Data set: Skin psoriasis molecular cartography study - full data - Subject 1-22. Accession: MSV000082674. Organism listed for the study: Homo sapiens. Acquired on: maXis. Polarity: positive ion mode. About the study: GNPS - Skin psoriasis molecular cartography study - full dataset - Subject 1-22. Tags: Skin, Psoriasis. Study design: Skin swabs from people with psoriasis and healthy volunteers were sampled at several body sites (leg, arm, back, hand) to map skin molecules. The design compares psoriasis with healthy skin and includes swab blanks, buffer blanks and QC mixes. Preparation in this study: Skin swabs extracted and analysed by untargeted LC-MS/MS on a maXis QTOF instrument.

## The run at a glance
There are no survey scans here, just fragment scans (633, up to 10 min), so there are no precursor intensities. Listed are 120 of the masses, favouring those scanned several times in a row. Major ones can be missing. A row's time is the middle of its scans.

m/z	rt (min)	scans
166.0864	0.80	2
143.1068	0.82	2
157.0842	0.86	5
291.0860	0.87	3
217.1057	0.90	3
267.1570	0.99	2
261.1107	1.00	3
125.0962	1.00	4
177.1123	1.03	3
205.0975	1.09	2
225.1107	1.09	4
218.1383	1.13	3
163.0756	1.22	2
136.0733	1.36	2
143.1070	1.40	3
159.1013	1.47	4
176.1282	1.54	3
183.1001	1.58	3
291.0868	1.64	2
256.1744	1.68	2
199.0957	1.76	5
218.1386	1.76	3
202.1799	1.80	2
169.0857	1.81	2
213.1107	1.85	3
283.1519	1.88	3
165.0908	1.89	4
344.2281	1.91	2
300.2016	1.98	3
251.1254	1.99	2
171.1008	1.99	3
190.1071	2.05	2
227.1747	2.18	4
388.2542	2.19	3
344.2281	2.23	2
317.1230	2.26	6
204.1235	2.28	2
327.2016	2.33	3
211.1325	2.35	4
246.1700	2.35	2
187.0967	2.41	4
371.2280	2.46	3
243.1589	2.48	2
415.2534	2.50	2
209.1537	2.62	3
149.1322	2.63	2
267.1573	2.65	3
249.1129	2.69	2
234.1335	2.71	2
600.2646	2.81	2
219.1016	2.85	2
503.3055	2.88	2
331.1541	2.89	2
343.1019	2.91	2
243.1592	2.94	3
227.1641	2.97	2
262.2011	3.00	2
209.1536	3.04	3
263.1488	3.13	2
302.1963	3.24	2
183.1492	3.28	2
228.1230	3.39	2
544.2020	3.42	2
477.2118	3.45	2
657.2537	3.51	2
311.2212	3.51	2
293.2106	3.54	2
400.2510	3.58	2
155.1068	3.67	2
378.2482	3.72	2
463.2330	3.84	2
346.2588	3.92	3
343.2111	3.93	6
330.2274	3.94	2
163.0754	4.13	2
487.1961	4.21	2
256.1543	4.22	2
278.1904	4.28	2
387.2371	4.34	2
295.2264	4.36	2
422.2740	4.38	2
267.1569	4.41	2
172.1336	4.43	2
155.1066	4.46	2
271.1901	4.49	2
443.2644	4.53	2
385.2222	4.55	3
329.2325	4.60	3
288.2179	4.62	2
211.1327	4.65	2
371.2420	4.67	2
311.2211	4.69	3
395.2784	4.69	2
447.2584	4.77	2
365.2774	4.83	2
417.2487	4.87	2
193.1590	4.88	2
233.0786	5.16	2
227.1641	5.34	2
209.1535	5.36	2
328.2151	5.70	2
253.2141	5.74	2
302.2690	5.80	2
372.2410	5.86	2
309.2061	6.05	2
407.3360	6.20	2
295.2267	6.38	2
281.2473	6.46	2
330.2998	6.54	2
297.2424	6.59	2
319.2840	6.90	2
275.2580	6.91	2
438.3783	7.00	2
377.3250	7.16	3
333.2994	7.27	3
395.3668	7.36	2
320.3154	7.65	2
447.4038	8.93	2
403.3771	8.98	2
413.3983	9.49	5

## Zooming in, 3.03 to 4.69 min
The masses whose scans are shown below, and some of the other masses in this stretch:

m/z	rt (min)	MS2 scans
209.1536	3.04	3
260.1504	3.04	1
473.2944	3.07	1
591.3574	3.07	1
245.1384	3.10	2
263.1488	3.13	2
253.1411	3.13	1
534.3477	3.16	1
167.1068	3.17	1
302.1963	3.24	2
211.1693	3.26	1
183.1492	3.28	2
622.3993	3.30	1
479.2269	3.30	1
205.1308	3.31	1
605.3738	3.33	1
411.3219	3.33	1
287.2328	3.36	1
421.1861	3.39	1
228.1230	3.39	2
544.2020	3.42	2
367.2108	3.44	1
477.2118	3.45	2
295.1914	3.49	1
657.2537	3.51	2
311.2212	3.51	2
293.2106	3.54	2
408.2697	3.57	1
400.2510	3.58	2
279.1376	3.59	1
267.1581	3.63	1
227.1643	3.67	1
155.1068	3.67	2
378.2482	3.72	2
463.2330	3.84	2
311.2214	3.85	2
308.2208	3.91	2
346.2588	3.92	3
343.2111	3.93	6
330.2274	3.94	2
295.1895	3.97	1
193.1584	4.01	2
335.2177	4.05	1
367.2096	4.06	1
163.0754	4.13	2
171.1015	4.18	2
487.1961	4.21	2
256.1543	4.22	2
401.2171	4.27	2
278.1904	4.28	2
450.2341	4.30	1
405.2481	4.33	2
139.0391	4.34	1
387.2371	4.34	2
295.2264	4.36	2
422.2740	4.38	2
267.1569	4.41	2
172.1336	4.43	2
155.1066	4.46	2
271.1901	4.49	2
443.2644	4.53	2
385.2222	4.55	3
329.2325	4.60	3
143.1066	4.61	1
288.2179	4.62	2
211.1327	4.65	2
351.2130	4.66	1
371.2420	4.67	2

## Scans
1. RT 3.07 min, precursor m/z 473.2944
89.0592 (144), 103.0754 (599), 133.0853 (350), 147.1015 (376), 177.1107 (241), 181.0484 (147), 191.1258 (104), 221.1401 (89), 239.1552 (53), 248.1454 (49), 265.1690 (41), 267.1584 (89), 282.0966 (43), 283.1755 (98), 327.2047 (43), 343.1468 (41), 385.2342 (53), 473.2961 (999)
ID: Best ion formula, uncertain: C21H45O11+. Another ion of the same compound would help confirm this. Estimated probability 0.84.
Assigned peaks: 89.0592 C4H9O2+; 103.0754 C5H11O2+; 133.0853 C6H13O3+; 147.1015 C7H15O3+; 221.1401 C10H21O5+; 283.1755 C12H27O7+; 473.2961 C21H45O11+ precursor

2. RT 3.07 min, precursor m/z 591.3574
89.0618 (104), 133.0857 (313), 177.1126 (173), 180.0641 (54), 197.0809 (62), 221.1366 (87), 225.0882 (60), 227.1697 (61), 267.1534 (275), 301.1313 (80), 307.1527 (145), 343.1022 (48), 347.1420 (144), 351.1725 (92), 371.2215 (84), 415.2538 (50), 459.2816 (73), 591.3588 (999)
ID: Best ion formula, uncertain: C26H55O14+. A better scan would help confirm this.

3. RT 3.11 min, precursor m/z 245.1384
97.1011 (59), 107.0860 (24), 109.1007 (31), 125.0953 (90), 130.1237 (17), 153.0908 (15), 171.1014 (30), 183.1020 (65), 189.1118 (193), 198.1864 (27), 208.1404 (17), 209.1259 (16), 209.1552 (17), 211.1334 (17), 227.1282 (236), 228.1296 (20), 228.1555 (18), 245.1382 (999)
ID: Composition C12H21O5+; not identified further. Estimated probability 0.96.
Assigned peaks: 97.1011 C7H13+; 107.0860 C8H11+; 109.1007 C8H13+; 125.0953 C8H13O+; 153.0908 C9H13O2+; 171.1014 C9H15O3+; 183.1020 C10H15O3+; 189.1118 C9H17O4+; 227.1282 C12H19O4+; 245.1382 C12H21O5+ precursor

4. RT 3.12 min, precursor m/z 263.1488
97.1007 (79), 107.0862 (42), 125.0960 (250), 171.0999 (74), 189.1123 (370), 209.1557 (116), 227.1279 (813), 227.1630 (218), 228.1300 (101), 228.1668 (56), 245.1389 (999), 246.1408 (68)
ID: Tentatively the lipid MG 9:1;O2 (C12H22O6, [M+H]+). Estimated probability 0.50.
Assigned peaks: 97.1007 C7H13+; 107.0862 C8H11+; 125.0960 C8H13O+; 189.1123 C9H17O4+; 227.1279 C12H19O4+; 245.1389 C12H21O5+

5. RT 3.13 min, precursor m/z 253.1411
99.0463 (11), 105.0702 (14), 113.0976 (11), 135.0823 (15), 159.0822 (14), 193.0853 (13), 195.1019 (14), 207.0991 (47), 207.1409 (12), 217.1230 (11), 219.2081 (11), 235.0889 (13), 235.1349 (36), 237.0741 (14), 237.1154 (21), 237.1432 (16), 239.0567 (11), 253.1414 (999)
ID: Best ion formula, uncertain: C12H22NaO4+. A better scan would help confirm this.

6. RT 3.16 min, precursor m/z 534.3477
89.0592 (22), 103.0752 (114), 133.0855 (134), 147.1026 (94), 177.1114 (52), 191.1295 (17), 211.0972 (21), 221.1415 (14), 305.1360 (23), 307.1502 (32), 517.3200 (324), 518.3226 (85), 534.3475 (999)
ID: [M+NH4]+ of C23H48O12; best candidate, uncertain: COCCOCCOCCOCCOCCOCCOCCOCCOCCOCCOCCO. Estimated probability 0.51. Likely class: Organooxygen compounds.
Possible structures for C23H48O12 [M+NH4]+ (probability): COCCOCCOCCOCCOCCOCCOCCOCCOCCOCCOCCO, p=51%; not listed, p=49%
Assigned peaks: 89.0592 C4H9O2+; 103.0752 C5H11O2+; 133.0855 C6H13O3+; 147.1026 C7H15O3+; 177.1114 C8H17O4+; 191.1295 C9H19O4+; 211.0972 C11H15O4+; 517.3200 C23H49O12+; 534.3475 C23H52NO12+ precursor

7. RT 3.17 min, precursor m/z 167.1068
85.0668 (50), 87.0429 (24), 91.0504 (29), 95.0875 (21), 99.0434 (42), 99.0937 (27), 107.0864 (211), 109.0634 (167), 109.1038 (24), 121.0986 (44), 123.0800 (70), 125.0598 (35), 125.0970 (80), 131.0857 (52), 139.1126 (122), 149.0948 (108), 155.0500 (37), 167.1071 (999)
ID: C10H15O2+; most likely C10H14O2 as [M+H]+. No structure assigned. Estimated probability 0.84.
Possible structures for C10H14O2 [M+H]+ (probability): 4-acetyl-3,5-dimethylcyclohex-2-en-1-one, CC(=O)C1C(C)=CC(=O)CC1C, p=6%; 6-Oxocamphor, CC12C(=O)CC(CC1=O)C2(C)C, p=5%; 4-acetyl-3,4-dimethylcyclohex-2-en-1-one, CC(=O)C1(C)CCC(=O)C=C1C, p=4%; 2-butyl-3-ethenyl-2H-furan-5-one, C=CC1=CC(=O)OC1CCCC, p=3%; not listed, p=82%
Assigned peaks: 99.0434 C5H7O2+; 107.0864 C8H11+; 123.0800 C8H11O+; 125.0598 C7H9O2+; 125.0970 C8H13O+; 131.0857 C10H11+; 139.1126 C9H15O+; 167.1071 C10H15O2+ precursor

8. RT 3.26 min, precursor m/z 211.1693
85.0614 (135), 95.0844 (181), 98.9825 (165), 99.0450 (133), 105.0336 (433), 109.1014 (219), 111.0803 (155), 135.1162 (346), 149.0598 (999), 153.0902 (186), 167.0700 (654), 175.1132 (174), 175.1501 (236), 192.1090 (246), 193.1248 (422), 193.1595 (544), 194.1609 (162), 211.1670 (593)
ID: Composition C13H23O2+; not identified further.

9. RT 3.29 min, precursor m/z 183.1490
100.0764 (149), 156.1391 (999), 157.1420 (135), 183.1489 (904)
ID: C10H19N2O+; most likely C10H18N2O as [M+H]+. No structure assigned. A better scan would help confirm this. Estimated probability 0.89.
Assigned peaks: 100.0764 C5H10NO+; 156.1391 C9H18NO+; 183.1489 C10H19N2O+ precursor

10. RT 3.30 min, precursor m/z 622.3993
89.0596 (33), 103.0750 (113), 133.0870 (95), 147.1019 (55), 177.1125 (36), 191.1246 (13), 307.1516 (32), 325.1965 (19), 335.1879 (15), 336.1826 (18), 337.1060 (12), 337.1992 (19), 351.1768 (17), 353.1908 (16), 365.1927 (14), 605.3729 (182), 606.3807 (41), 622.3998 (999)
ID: [M+NH4]+ of C27H56O14, probably COCCOCCOCCOCCOCCOCCOCCOCCOCCOCCOCCOCCOCCO. Estimated probability 0.72. Likely class: Organooxygen compounds.
Possible structures for C27H56O14 [M+NH4]+ (probability): COCCOCCOCCOCCOCCOCCOCCOCCOCCOCCOCCOCCOCCO, p=72%; not listed, p=28%
Assigned peaks: 89.0596 C4H9O2+; 103.0750 C5H11O2+; 133.0870 C6H13O3+; 147.1019 C7H15O3+; 177.1125 C8H17O4+; 325.1965 C25H25+; 335.1879 C19H27O5+; 336.1826 C18H26NO5+; 337.1992 C19H29O5+; 605.3729 C27H57O14+; 622.3998 C27H60NO14+ precursor

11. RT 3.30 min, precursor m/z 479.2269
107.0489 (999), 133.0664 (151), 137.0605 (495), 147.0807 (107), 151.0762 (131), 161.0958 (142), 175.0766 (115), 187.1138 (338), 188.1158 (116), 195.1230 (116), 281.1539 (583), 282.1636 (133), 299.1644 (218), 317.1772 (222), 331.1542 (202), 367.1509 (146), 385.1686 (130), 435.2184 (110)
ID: C25H35O9+; most likely C25H34O9 as [M+H]+. No structure assigned. Estimated probability 0.74.
Possible structures for C25H34O9 [M+H]+ (probability): OCC1OC(OC(CCc2ccc(O)cc2)CC(O)CCc2ccc(O)cc2)C(O)C(O)C1O, p=29%; OCC1OC(OC(CCCCc2ccc(O)c(O)c2)CCc2ccc(O)cc2)C(O)C(O)C1O, p=6%; OCC1OC(OC(CCc2ccc(O)cc2)C(O)CCCc2ccc(O)cc2)C(O)C(O)C1O, p=6%; not listed, p=59%
Assigned peaks: 107.0489 C7H7O+; 137.0605 C8H9O2+; 147.0807 C10H11O+; 151.0762 C9H11O2+; 161.0958 C11H13O+; 175.0766 C11H11O2+; 195.1230 C8H19O5+; 281.1539 C19H21O2+; 282.1636 C19H22O2+•; 299.1644 C19H23O3+; 317.1772 C19H25O4+; 331.1542 C19H23O5+

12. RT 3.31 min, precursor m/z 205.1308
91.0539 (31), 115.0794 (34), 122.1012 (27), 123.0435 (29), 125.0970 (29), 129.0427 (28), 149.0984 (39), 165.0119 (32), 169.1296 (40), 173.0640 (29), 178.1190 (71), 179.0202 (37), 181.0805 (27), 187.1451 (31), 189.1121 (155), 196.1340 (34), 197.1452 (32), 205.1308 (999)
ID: Elutes with scan 9, and the two masses fit one molecule, C10H18N2O, as [M+H]+ there and [M+Na]+ here. That would make the ion C10H18N2NaO+.

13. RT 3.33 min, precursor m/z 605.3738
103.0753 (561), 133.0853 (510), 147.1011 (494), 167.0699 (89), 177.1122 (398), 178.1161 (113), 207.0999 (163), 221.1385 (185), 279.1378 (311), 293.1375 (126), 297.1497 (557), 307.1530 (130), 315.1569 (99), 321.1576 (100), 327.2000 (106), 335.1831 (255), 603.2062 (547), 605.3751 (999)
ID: Elutes with scan 10, and the two masses fit one molecule, C27H56O14, as [M+NH4]+ there and [M+H]+ here. [M+H]+ of C27H56O14; best candidate, uncertain: COCCOCCOCCOCCOCCOCCOCCOCCOCCOCCOCCOCCOCCO. Estimated probability 0.68.
Possible structures for C27H56O14 [M+H]+ (probability): COCCOCCOCCOCCOCCOCCOCCOCCOCCOCCOCCOCCOCCO, p=68%; not listed, p=32%
Assigned peaks: 103.0753 C5H11O2+; 133.0853 C6H13O3+; 147.1011 C7H15O3+; 167.0699 C9H11O3+; 177.1122 C8H17O4+; 221.1385 C10H21O5+; 279.1378 C19H19O2+; 293.1375 C16H21O5+; 297.1497 C19H21O3+; 307.1530 C17H23O5+; 327.2000 C14H31O8+; 605.3751 C27H57O14+ precursor

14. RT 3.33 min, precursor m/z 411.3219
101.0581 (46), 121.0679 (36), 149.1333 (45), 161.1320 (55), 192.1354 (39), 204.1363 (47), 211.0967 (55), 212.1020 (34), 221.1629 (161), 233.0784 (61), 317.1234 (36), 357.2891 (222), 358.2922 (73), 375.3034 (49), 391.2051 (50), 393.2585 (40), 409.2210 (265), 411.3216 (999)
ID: Losses from the precursor: 2 H2O to 375.3034, 3 H2O to 357.2891. Fragments with one fitting formula: 149.1333 C11H17+. No formula scored well. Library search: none.

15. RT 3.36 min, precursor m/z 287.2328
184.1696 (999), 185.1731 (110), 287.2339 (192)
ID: [M+H]+ of C15H30N2O3, probably carboxymethyl-dimethyl-[3-(octanoylamino)propyl]azanium, CCCCCCCC(=O)NCCC[N+](C)(C)CC(=O)[O-]. Estimated probability 0.82.
Possible structures for C15H30N2O3 [M+H]+ (probability): carboxymethyl-dimethyl-[3-(octanoylamino)propyl]azanium, CCCCCCCC(=O)NCCC[N+](C)(C)CC(=O)[O-], p=82%; not listed, p=18%
Assigned peaks: 184.1696 C11H22NO+; 287.2339 C15H31N2O3+ precursor

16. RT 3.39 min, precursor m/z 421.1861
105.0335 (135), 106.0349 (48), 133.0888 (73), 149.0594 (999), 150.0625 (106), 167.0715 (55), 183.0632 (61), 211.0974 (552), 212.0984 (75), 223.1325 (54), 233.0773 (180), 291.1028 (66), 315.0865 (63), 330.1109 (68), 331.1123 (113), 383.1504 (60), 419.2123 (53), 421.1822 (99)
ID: [2M+H]+ of C11H14O4, probably 2-(2-Hydroxyethoxy)ethyl benzoate, O=C(OCCOCCO)c1ccccc1. Estimated probability 0.75. Likely class: Benzene and substituted derivatives. Another ion of the same compound would help confirm this.
Assigned peaks: 105.0335 C7H5O+ benzoyl; 149.0594 C9H9O2+; 167.0715 C9H11O3+; 211.0974 C11H15O4+; 223.1325 C13H19O3+; 291.1028 C19H15O3+; 421.1822 C22H29O8+ precursor

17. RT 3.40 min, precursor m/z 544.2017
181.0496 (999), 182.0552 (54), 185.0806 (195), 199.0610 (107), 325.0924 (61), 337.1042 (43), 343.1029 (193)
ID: [M+NH4]+ of C24H30O13; a weak lead is COc1cc(C(=O)OCC2OC(Oc3cc(OC)c(OC)c(OC)c3)C(O)C(O)C2O)cc(OC)c1O or something close to it. Estimated probability 0.53. Likely class: Tannins.
Possible structures for C24H30O13 [M+NH4]+ (probability): COc1cc(C(=O)OCC2OC(Oc3cc(OC)c(OC)c(OC)c3)C(O)C(O)C2O)cc(OC)c1O, p=38%; not listed, p=62%
Assigned peaks: 181.0496 C9H9O4+; 185.0806 C9H13O4+; 199.0610 C9H11O5+; 325.0924 C15H17O8+; 343.1029 C15H19O9+

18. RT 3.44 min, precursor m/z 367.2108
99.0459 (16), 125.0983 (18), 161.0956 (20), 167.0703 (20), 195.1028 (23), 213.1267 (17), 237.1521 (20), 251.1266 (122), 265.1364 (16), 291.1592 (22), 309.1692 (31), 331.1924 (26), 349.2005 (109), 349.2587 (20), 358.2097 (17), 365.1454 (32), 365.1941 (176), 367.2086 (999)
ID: Losses from the precursor: H2O to 349.2005, 2 H2O to 331.1924. Ranked ion formulas (unconfirmed): C20H31O6+, score 0.93. If right, neutral C20H30O6, [M+H]+. Under C20H31O6+: fragment formulas: 349.2005 C20H29O5+, 331.1924 C20H27O4+, 309.1692 C17H25O5+, 291.1592 C17H23O4+, 251.1266 C14H19O4+, 195.1028 C11H15O3+, 167.0703 C9H11O3+, 161.0956 C11H13O+. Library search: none.

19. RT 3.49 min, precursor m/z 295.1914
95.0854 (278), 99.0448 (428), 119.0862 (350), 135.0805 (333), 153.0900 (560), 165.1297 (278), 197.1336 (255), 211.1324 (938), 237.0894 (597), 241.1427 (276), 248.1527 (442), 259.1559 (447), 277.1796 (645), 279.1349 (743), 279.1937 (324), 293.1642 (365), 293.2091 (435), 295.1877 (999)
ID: Fragments with one fitting formula: 119.0862 C9H11+, 95.0854 C7H11+. No formula scored well. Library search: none.

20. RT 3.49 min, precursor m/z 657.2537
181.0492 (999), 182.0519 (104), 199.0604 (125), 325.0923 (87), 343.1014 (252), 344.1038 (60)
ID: Best ion formula, uncertain: C34H41O13+. Estimated probability 0.83.
Assigned peaks: 181.0492 C9H9O4+; 199.0604 C9H11O5+; 325.0923 C15H17O8+; 343.1014 C15H19O9+

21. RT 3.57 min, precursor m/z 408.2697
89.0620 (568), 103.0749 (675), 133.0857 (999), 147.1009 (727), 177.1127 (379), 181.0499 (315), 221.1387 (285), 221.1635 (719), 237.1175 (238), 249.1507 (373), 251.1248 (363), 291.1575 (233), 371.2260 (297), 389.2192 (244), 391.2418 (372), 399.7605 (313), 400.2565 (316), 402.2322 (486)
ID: Ranked ion formulas (unconfirmed): C18H38N3O7+, score 0.11. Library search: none.

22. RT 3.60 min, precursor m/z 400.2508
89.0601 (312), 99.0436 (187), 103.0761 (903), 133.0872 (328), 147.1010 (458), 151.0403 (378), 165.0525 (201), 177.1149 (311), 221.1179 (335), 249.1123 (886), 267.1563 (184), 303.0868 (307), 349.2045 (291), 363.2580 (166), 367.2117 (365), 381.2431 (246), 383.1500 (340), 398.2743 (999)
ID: Fragments with one fitting formula: 103.0761 C5H11O2+, 89.0601 C4H9O2+. Possible markers: 89.0601 (polyethylene glycol unit). No formula scored well. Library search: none.

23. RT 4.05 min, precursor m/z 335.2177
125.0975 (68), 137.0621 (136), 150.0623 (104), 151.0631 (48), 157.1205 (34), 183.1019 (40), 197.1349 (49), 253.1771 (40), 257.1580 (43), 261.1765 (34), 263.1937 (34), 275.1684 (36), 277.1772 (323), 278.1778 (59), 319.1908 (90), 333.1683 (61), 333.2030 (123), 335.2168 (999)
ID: Fragments with one fitting formula: 125.0975 C8H13O+. No formula scored well. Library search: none.

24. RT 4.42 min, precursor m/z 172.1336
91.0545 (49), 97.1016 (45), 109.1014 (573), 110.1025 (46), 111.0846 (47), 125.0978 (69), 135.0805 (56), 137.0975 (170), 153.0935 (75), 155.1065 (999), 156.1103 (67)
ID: Composition C9H18NO2+; not identified further. Estimated probability 1.00.
Assigned peaks: 91.0545 C7H7+; 97.1016 C7H13+; 109.1014 C8H13+; 137.0975 C9H13O+; 155.1065 C9H15O2+

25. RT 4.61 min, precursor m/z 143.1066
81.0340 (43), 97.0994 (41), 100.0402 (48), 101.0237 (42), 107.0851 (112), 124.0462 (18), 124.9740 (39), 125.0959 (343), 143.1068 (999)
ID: C8H15O2+; most likely C8H14O2 as [M+H]+. No structure assigned. Estimated probability 0.92.
Possible structures for C8H14O2 [M+H]+ (probability): gamma-Octanolactone, CCCCC1CCC(=O)O1, p=23%; not listed, p=77%
Assigned peaks: 81.0340 C5H5O+; 107.0851 C8H11+; 125.0959 C8H13O+; 143.1068 C8H15O2+ precursor

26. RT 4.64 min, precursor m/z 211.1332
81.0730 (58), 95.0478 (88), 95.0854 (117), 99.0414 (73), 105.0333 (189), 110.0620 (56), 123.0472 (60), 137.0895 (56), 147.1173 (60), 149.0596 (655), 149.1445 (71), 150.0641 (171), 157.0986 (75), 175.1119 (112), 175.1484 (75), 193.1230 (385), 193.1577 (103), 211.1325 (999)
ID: Composition C12H19O3+; not identified further. Estimated probability 0.98.
Assigned peaks: 95.0854 C7H11+; 105.0333 C7H5O+; 147.1173 C11H15+; 149.0596 C9H9O2+; 175.1119 C12H15O+; 193.1230 C12H17O2+; 211.1325 C12H19O3+ precursor

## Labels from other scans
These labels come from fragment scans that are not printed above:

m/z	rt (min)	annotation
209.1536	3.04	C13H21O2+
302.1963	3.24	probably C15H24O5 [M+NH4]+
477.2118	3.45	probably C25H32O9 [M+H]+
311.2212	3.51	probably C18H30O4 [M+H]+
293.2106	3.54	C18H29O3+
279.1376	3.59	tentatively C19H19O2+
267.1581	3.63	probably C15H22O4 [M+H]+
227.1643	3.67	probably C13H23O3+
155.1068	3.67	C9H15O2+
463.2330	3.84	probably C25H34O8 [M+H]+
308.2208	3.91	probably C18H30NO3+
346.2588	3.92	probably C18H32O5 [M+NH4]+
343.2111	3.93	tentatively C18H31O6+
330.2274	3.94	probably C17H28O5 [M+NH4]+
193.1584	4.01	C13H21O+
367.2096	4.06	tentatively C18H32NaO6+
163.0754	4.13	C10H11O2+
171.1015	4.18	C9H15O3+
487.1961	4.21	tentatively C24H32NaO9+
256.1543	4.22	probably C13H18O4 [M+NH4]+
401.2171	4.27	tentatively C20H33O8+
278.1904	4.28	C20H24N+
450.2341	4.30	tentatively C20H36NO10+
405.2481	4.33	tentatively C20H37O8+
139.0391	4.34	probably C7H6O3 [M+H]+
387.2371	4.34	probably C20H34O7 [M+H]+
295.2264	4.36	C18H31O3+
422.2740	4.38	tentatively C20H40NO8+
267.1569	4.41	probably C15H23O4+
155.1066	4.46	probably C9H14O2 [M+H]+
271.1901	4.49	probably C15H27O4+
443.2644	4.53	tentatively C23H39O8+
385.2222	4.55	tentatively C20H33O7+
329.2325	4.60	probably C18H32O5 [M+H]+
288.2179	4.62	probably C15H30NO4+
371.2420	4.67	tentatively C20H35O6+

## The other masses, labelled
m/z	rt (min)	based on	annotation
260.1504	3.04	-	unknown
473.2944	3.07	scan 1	tentatively C21H45O11+
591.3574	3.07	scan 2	tentatively C26H55O14+, in a PEG-type series, so probably a contaminant
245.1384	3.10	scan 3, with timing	probably [M+H-H2O]+ of the molecule that gives 263.1488 (tentatively MG 9:1;O2)
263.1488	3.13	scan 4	tentatively MG 9:1;O2, C12H22O6 [M+H]+
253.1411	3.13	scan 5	tentatively C12H22NaO4+
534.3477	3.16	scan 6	tentatively COCCOCCOCCOCCOCCOCCOCCOCCOCCOCCOCCO, C23H48O12 [M+NH4]+, usually a lab contaminant
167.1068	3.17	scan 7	probably C10H14O2 [M+H]+
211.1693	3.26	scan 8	probably C13H23O2+
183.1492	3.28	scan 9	probably C10H18N2O [M+H]+
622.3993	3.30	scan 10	likely COCCOCCOCCOCCOCCOCCOCCOCCOCCOCCOCCOCCOCCO, C27H56O14 [M+NH4]+, usually a lab contaminant
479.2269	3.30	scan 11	probably C25H34O9 [M+H]+
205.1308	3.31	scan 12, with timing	probably [M+Na]+ of the molecule that gives 183.1492 (C10H18N2O)
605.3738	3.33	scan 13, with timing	probably [M+H]+ of the molecule that gives 622.3993 (likely COCCOCCOCCOCCOCCOCCOCCOCCOCCOCCOCCOCCOCCO), usually a lab contaminant
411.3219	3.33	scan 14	unknown
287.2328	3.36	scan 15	likely carboxymethyl-dimethyl-[3-(octanoylamino)propyl]azanium, C15H30N2O3 [M+H]+, usually a lab contaminant
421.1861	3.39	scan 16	likely 2-(2-Hydroxyethoxy)ethyl benzoate, C11H14O4 [2M+H]+, usually a lab contaminant
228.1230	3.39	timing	probably [M+NH4]+ of the molecule that gives 421.1861 (likely 2-(2-Hydroxyethoxy)ethyl benzoate), usually a lab contaminant
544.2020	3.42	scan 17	tentatively COc1cc(C(=O)OCC2OC(Oc3cc(OC)c(OC)c(OC)c3)C(O)C(O)C2O)cc(OC)c1O or an isomer, C24H30O13 [M+NH4]+
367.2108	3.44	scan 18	unknown
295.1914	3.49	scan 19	unknown
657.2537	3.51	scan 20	tentatively C34H41O13+
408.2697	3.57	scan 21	unknown
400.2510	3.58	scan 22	unknown
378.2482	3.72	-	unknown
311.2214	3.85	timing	probably [M+H-H2O]+ of the molecule that gives 346.2588 (C18H32O5)
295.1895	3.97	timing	probably [M+H-H2O]+ of the molecule that gives 330.2274 (C17H28O5)
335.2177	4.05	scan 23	unknown
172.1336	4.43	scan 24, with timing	probably [M+NH4]+ of the molecule that gives 155.1066 (C9H14O2)
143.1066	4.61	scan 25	probably C8H14O2 [M+H]+
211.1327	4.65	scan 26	C12H19O3+
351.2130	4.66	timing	probably [M+Na]+ of the molecule that gives 329.2325 (C18H32O5)

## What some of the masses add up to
- At 3.13 min, 2 masses probably come from one molecule, tentatively MG 9:1;O2 (C12H22O6): 263.1488 [M+H]+ and 245.1384 [M+H-H2O]+.
- At 3.28 min, 2 masses probably come from one molecule, C10H18N2O: 183.1492 [M+H]+ and 205.1308 [M+Na]+.
- At 3.30 min, 2 masses probably come from one molecule, likely COCCOCCOCCOCCOCCOCCOCCOCCOCCOCCOCCOCCOCCO (C27H56O14), usually a lab contaminant: 622.3993 [M+NH4]+ and 605.3738 [M+H]+.
- At 3.39 min, 2 masses probably come from one molecule, likely 2-(2-Hydroxyethoxy)ethyl benzoate (C11H14O4), usually a lab contaminant: 421.1861 [2M+H]+ and 228.1230 [M+NH4]+.
- At 3.92 min, 2 masses probably come from one molecule, C18H32O5: 346.2588 [M+NH4]+ and 311.2214 [M+H-H2O]+.
- At 3.94 min, 2 masses probably come from one molecule, C17H28O5: 330.2274 [M+NH4]+ and 295.1895 [M+H-H2O]+.
- At 4.46 min, 2 masses probably come from one molecule, C9H14O2: 155.1066 [M+H]+ and 172.1336 [M+NH4]+.
- At 4.60 min, 2 masses probably come from one molecule, C18H32O5: 329.2325 [M+H]+ and 351.2130 [M+Na]+.